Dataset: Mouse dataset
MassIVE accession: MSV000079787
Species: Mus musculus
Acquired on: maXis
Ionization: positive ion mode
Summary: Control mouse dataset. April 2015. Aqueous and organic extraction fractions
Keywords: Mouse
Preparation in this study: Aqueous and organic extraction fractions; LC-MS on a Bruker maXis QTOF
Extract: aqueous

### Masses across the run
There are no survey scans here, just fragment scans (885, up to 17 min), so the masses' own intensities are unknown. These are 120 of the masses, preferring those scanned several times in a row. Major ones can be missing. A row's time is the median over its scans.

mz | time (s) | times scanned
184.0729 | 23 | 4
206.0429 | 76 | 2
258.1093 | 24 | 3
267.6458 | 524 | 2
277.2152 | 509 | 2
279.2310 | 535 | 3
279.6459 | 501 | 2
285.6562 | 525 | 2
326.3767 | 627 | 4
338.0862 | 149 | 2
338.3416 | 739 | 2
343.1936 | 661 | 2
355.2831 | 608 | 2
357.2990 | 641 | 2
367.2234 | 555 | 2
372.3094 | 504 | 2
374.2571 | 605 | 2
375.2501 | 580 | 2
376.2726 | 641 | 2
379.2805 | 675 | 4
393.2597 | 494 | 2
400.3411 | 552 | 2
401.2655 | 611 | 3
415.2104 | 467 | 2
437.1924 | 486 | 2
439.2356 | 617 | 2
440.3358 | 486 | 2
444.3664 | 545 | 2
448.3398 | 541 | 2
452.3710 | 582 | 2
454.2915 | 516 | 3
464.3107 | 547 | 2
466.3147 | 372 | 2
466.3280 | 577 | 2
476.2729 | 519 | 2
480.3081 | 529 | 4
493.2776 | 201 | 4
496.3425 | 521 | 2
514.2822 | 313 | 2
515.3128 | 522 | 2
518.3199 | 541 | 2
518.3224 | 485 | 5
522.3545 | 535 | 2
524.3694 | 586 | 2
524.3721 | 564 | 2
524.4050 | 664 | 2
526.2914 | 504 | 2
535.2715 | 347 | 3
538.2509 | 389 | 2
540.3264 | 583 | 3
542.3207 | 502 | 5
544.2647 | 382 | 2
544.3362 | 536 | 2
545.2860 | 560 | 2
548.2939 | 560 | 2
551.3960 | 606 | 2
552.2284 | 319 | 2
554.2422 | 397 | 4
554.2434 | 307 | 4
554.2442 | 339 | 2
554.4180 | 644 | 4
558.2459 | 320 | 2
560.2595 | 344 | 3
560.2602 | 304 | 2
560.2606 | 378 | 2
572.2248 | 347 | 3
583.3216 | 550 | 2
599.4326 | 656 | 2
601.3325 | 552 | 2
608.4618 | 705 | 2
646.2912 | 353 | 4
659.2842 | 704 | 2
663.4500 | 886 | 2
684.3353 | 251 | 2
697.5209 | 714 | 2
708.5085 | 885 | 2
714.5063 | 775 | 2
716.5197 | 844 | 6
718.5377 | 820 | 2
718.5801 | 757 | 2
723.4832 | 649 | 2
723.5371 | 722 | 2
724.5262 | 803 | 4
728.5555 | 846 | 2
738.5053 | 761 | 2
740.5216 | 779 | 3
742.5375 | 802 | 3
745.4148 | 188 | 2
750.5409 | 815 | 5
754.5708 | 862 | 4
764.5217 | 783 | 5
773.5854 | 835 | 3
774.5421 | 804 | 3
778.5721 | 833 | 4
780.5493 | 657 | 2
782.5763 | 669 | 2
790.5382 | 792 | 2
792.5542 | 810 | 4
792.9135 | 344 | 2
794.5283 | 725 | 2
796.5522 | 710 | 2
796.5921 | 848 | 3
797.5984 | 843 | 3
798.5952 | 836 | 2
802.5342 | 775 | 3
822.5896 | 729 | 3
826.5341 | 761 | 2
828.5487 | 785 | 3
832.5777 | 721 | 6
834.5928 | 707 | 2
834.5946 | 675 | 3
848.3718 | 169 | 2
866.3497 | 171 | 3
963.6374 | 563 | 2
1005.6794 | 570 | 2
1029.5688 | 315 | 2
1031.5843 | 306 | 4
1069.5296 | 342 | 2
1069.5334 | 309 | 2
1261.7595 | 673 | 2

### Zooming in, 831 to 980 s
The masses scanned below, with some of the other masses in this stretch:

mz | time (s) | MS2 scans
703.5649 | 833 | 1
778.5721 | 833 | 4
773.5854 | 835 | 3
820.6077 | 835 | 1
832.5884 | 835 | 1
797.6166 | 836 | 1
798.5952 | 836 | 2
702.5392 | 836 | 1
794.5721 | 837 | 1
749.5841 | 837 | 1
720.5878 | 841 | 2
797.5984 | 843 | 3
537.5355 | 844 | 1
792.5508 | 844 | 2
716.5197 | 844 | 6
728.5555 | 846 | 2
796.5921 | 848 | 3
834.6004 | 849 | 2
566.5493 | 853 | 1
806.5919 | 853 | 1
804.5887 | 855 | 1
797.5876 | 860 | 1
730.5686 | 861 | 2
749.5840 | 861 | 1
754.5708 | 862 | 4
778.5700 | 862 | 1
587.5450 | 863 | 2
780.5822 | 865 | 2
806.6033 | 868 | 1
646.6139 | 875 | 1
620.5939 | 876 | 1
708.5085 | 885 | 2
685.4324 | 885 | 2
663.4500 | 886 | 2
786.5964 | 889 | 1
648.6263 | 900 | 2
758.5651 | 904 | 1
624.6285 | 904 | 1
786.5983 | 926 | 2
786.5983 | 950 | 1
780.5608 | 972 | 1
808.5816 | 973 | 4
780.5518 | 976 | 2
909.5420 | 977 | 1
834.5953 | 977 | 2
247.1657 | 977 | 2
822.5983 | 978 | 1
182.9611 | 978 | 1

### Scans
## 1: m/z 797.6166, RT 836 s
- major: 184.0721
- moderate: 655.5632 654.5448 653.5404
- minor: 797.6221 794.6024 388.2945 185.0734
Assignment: Best ion formula, uncertain: C45H86N2O7P+. Confidence 0.59.
Assigned peaks: 388.2945 = C21H43NO3P+ | 797.6221 = precursor

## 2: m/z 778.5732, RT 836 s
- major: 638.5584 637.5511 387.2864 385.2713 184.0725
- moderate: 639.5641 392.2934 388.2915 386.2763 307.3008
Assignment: The ion is C45H81NO7P+. Confidence 0.98. Class: Glycerophospholipids.
Assigned peaks: 307.3008 = C21H39O+ | 387.2864 = C25H39O3+ | 638.5584 = C39H77NO3P+ (loss of C6H4O4)

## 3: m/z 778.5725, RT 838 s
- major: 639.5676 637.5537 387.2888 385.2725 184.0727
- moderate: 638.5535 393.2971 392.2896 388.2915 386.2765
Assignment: The ion is C45H81NO7P+. Confidence 0.98. Class: Glycerophospholipids.
Assigned peaks: 387.2888 = C25H39O3+ | 393.2971 = C24H41O4+ | 637.5537 = C43H73O3+ (loss of C2H8NO4P) | 639.5676 = C43H75O3+ (loss of C2H6NO4P)

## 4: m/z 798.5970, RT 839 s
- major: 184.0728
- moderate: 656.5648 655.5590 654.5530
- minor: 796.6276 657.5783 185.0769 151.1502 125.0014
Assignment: The ion is C45H85NO8P+. Confidence 0.97. Class: Glycerophospholipids.
Assigned peaks: 654.5530 = C39H77NO4P+ (loss of C6H8O4) | 657.5783 = C43H77O4+ (loss of C2H8NO4P)

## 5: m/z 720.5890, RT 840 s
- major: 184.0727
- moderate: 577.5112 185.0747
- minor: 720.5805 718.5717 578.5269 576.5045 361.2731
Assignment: ether phosphatidylcholine; PC O-32:0; C40H82NO7P; [M+H]+.
Assigned peaks: 361.2731 = C23H37O3+ | 576.5045 = C33H71NO4P+ (loss of C7H12O3) | 578.5269 = C33H73NO4P+ (loss of C7H10O3) | 720.5805 = precursor

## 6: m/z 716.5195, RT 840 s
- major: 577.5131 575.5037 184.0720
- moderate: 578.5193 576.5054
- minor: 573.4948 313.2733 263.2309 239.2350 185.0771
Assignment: The ion is C39H75NO8P+. Confidence 0.98. Class: Glycerophospholipids.
Assigned peaks: 239.2350 = C16H31O+ | 313.2733 = C19H37O3+ | 575.5037 = C37H67O4+ (loss of C2H8NO4P) | 576.5054 = C33H71NO4P+ (loss of C6H4O4)

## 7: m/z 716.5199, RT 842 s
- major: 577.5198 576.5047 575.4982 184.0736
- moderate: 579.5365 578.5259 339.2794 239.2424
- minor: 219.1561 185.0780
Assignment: The ion is C39H75NO8P+. Confidence 0.99. Class: Glycerophospholipids.
Assigned peaks: 575.4982 = C37H67O4+ (loss of C2H8NO4P) | 576.5047 = C33H71NO4P+ (loss of C6H4O4) | 577.5198 = C37H69O4+ (loss of C2H6NO4P) | 579.5365 = C37H71O4+ (loss of C2H4NO4P)

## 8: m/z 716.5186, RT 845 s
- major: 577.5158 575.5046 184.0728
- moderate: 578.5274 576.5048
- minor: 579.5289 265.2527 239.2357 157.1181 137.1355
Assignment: The ion is C39H75NO8P+. Confidence 0.98. Class: Glycerophospholipids.
Assigned peaks: 239.2357 = C16H31O+ | 265.2527 = C18H33O+ | 575.5046 = C37H67O4+ (loss of C2H8NO4P) | 576.5048 = C33H71NO4P+ (loss of C6H4O4) | 577.5158 = C37H69O4+ (loss of C2H6NO4P)

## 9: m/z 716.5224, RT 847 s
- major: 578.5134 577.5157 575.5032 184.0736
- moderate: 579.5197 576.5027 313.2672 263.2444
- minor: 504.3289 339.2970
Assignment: The ion is C39H75NO8P+. Confidence 0.99. Class: Glycerophospholipids.
Assigned peaks: 575.5032 = C37H67O4+ (loss of C2H8NO4P) | 577.5157 = C37H69O4+ (loss of C2H6NO4P) | 578.5134 = C36H68NO4+ (loss of C3H7O4P)

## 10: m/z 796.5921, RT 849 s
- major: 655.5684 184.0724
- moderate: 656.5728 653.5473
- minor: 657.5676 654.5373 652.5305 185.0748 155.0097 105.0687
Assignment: The ion is C45H83NO8P+. Confidence 0.96. Class: Glycerophospholipids.
Assigned peaks: 105.0687 = C8H9+ | 155.0097 = C3H8O5P+ | 655.5684 = C43H75O4+ (loss of C2H8NO4P)

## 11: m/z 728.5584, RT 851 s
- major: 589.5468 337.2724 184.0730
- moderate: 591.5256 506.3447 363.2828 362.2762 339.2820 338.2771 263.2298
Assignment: Best ion formula, uncertain: C41H79NO7P+. Confidence 0.70. Class: Glycerophospholipids.
Assigned peaks: 337.2724 = C21H37O3+

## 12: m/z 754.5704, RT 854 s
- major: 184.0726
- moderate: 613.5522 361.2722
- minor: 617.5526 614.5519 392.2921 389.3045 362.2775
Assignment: The ion is C43H81NO7P+. Confidence 0.92. Class: Glycerophospholipids.
Assigned peaks: 361.2722 = C23H37O3+ | 389.3045 = C25H41O3+ | 613.5522 = C41H73O3+ (loss of C2H8NO4P) | 614.5519 = C40H72NO3+ (loss of C3H9O4P) | 617.5526 = C40H73O4+ (loss of C3H8NO3P)

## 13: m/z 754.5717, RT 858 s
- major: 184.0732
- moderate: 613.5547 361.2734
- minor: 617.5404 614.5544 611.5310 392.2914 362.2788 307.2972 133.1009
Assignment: The ion is C43H81NO7P+. Confidence 0.92. Class: Glycerophospholipids.
Assigned peaks: 133.1009 = C10H13+ | 307.2972 = C21H39O+ | 361.2734 = C23H37O3+ | 613.5547 = C41H73O3+ (loss of C2H8NO4P)

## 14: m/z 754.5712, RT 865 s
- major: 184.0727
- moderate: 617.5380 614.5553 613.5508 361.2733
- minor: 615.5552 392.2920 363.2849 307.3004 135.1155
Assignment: The ion is C43H81NO7P+. Confidence 0.92. Class: Glycerophospholipids.
Assigned peaks: 135.1155 = C10H15+ | 307.3004 = C21H39O+ | 361.2733 = C23H37O3+ | 363.2849 = C23H39O3+ | 613.5508 = C41H73O3+ (loss of C2H8NO4P)

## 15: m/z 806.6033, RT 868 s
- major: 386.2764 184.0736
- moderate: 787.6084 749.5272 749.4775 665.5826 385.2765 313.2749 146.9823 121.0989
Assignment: Best ion formula, uncertain: C47H85NO7P+. Confidence 0.59.
Assigned peaks: 146.9823 = C4H4O4P+

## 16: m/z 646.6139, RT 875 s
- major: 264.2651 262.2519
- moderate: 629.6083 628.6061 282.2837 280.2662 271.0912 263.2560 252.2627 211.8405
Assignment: Likely formula C42H79NO3 ([M+H]+, ion C42H80NO3+). Confidence 0.76.
Assigned peaks: 262.2519 = C18H32N+ | 264.2651 = C18H34N+ | 628.6061 = C42H78NO2+ (loss of H2O)

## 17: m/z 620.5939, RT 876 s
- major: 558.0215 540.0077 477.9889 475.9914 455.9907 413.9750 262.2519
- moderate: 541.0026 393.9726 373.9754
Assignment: Best ion formula, uncertain: C40H78NO3+. Much of the strong signal is not assigned to this ion.

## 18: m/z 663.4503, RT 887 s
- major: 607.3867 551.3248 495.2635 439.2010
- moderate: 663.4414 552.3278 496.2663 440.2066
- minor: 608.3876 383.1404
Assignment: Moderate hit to Tris(2,4-di-tert-butylphenyl)phosphate, CC(C)(C)c1ccc(OP(=O)(Oc2ccc(C(C)(C)C)cc2C(C)(C)C)Oc2ccc(C(C)(C)C)cc2C(C)(C)C)c(C(C)(C)C)c1; C42H63O4P as [M+H]+. The formula is firmer than the structure. Compound class: Organic acids and derivatives / Organic phosphoric acids and derivatives.
Assigned peaks: 383.1404 = C22H24O4P+ | 439.2010 = C26H32O4P+ | 495.2635 = C30H40O4P+ (loss of C12H24) | 551.3248 = C34H48O4P+ (loss of C8H16) | 607.3867 = C38H56O4P+ (loss of C4H8)

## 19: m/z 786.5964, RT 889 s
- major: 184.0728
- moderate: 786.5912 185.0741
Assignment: [M+H]+ of PC 36:2, C44H84NO8P (rule-based lipid annotation).

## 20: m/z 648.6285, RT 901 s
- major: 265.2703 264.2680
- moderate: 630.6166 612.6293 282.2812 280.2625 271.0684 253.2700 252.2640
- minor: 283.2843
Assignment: Lipid: Cer 18:1;O2/24:1 (C42H81NO3, [M+H]+).
Assigned peaks: 264.2680 = C18H34N+ | 280.2625 = C18H34NO+ | 630.6166 = C42H80NO2+ (loss of H2O)

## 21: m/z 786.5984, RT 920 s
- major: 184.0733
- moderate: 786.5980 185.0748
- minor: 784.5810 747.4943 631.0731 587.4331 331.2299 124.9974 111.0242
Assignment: phosphatidylcholine; PC 36:2; C44H84NO8P; [M+H]+.

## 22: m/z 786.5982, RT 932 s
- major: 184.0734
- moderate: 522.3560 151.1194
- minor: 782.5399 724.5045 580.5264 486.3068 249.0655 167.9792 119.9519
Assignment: PC 36:2, C44H84NO8P, [M+H]+; phosphatidylcholine by its class-specific fragments. Only the total of carbons and double bonds is known.
Assigned peaks: 249.0655 = C13H14O3P+ | 522.3560 = C26H53NO7P+ | 580.5264 = C36H70NO4+

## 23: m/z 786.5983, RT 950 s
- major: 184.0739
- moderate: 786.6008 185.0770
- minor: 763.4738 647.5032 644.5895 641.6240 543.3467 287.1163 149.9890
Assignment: Fragments are those of a phosphatidylcholine. Mass fits PC 36:2, C44H84NO8P, as [M+H]+.
Assigned peaks: 543.3467 = C29H52O7P+ | 647.5032 = C36H72O7P+ (loss of C8H13NO) | 786.6008 = precursor

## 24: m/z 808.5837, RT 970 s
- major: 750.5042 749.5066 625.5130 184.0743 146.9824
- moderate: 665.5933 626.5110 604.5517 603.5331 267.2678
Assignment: The ion is C44H84NNaO8P+. Confidence 0.92. Class: Glycerophospholipids. Another ion of the same compound would help confirm this.
Assigned peaks: 267.2678 = C18H35O+ | 749.5066 = C41H75NaO8P+ (loss of C3H9N) | 750.5042 = C40H74NNaO8P+ (loss of C4H10)

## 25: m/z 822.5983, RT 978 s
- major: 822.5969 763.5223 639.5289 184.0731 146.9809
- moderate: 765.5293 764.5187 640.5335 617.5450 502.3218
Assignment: Likely formula C47H84NO8P ([M+H]+, ion C47H85NO8P+). Confidence 0.86. Class: Glycerophospholipids.
Assigned peaks: 763.5223 = C44H76O8P+ (loss of C3H9N) | 764.5187 = C43H75NO8P+ (loss of C4H10) | 822.5969 = precursor

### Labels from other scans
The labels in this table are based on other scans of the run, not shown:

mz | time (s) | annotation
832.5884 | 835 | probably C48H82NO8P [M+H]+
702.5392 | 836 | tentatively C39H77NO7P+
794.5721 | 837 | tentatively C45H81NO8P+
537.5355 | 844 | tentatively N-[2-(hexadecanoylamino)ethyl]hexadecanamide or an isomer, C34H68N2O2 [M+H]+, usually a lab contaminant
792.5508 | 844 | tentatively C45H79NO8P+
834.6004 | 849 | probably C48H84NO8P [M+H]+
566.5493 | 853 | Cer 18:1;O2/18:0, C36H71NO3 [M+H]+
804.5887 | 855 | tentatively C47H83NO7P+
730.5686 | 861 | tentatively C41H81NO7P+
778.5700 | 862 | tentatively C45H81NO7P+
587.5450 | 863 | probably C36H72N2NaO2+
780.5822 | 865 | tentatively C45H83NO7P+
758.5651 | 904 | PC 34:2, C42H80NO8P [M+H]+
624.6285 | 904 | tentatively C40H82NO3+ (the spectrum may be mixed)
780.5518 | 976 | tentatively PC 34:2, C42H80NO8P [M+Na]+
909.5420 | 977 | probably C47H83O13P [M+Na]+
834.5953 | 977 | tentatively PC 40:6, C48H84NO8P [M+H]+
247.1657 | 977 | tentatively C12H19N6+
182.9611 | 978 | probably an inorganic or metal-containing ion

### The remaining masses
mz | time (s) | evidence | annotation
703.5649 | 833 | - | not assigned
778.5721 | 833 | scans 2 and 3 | C45H81NO7P+
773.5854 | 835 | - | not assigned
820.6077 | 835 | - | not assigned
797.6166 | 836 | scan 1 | tentatively C45H86N2O7P+
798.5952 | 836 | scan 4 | C45H85NO8P+
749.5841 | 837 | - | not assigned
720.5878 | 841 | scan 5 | PC O-32:0, C40H82NO7P [M+H]+
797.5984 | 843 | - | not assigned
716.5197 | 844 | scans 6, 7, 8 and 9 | C39H75NO8P+
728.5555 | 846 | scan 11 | tentatively C41H79NO7P+
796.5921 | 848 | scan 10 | C45H83NO8P+
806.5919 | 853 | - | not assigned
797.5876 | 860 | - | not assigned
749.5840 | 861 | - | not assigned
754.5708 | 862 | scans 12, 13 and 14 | C43H81NO7P+
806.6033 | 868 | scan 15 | tentatively C47H85NO7P+
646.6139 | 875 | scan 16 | probably C42H79NO3 [M+H]+
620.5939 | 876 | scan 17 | tentatively C40H78NO3+ (the spectrum may be mixed)
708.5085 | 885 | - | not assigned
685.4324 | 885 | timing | probably [M+Na]+ of the molecule that gives 663.4500 (tentatively Tris(2,4-di-tert-butylphenyl)phosphate or an isomer), usually a lab contaminant
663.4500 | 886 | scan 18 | tentatively Tris(2,4-di-tert-butylphenyl)phosphate or an isomer, C42H63O4P [M+H]+, usually a lab contaminant
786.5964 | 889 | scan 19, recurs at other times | PC 36:2, C44H84NO8P [M+H]+ (perhaps background, or a peak's tail)
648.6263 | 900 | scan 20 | Cer 18:1;O2/24:1, C42H81NO3 [M+H]+
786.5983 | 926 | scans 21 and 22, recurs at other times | PC 36:2, C44H84NO8P [M+H]+ (perhaps background, or a peak's tail)
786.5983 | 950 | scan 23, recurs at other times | PC 36:2, C44H84NO8P [M+H]+ (perhaps background, or a peak's tail)
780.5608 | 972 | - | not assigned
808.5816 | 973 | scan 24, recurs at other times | probably C44H84NNaO8P+ (perhaps background, or a peak's tail)
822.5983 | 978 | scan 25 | probably C47H84NO8P [M+H]+

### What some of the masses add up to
- At 886 s, 2 masses probably come from one molecule, tentatively Tris(2,4-di-tert-butylphenyl)phosphate or an isomer (C42H63O4P), usually a lab contaminant: 663.4500 [M+H]+ and 685.4324 [M+Na]+.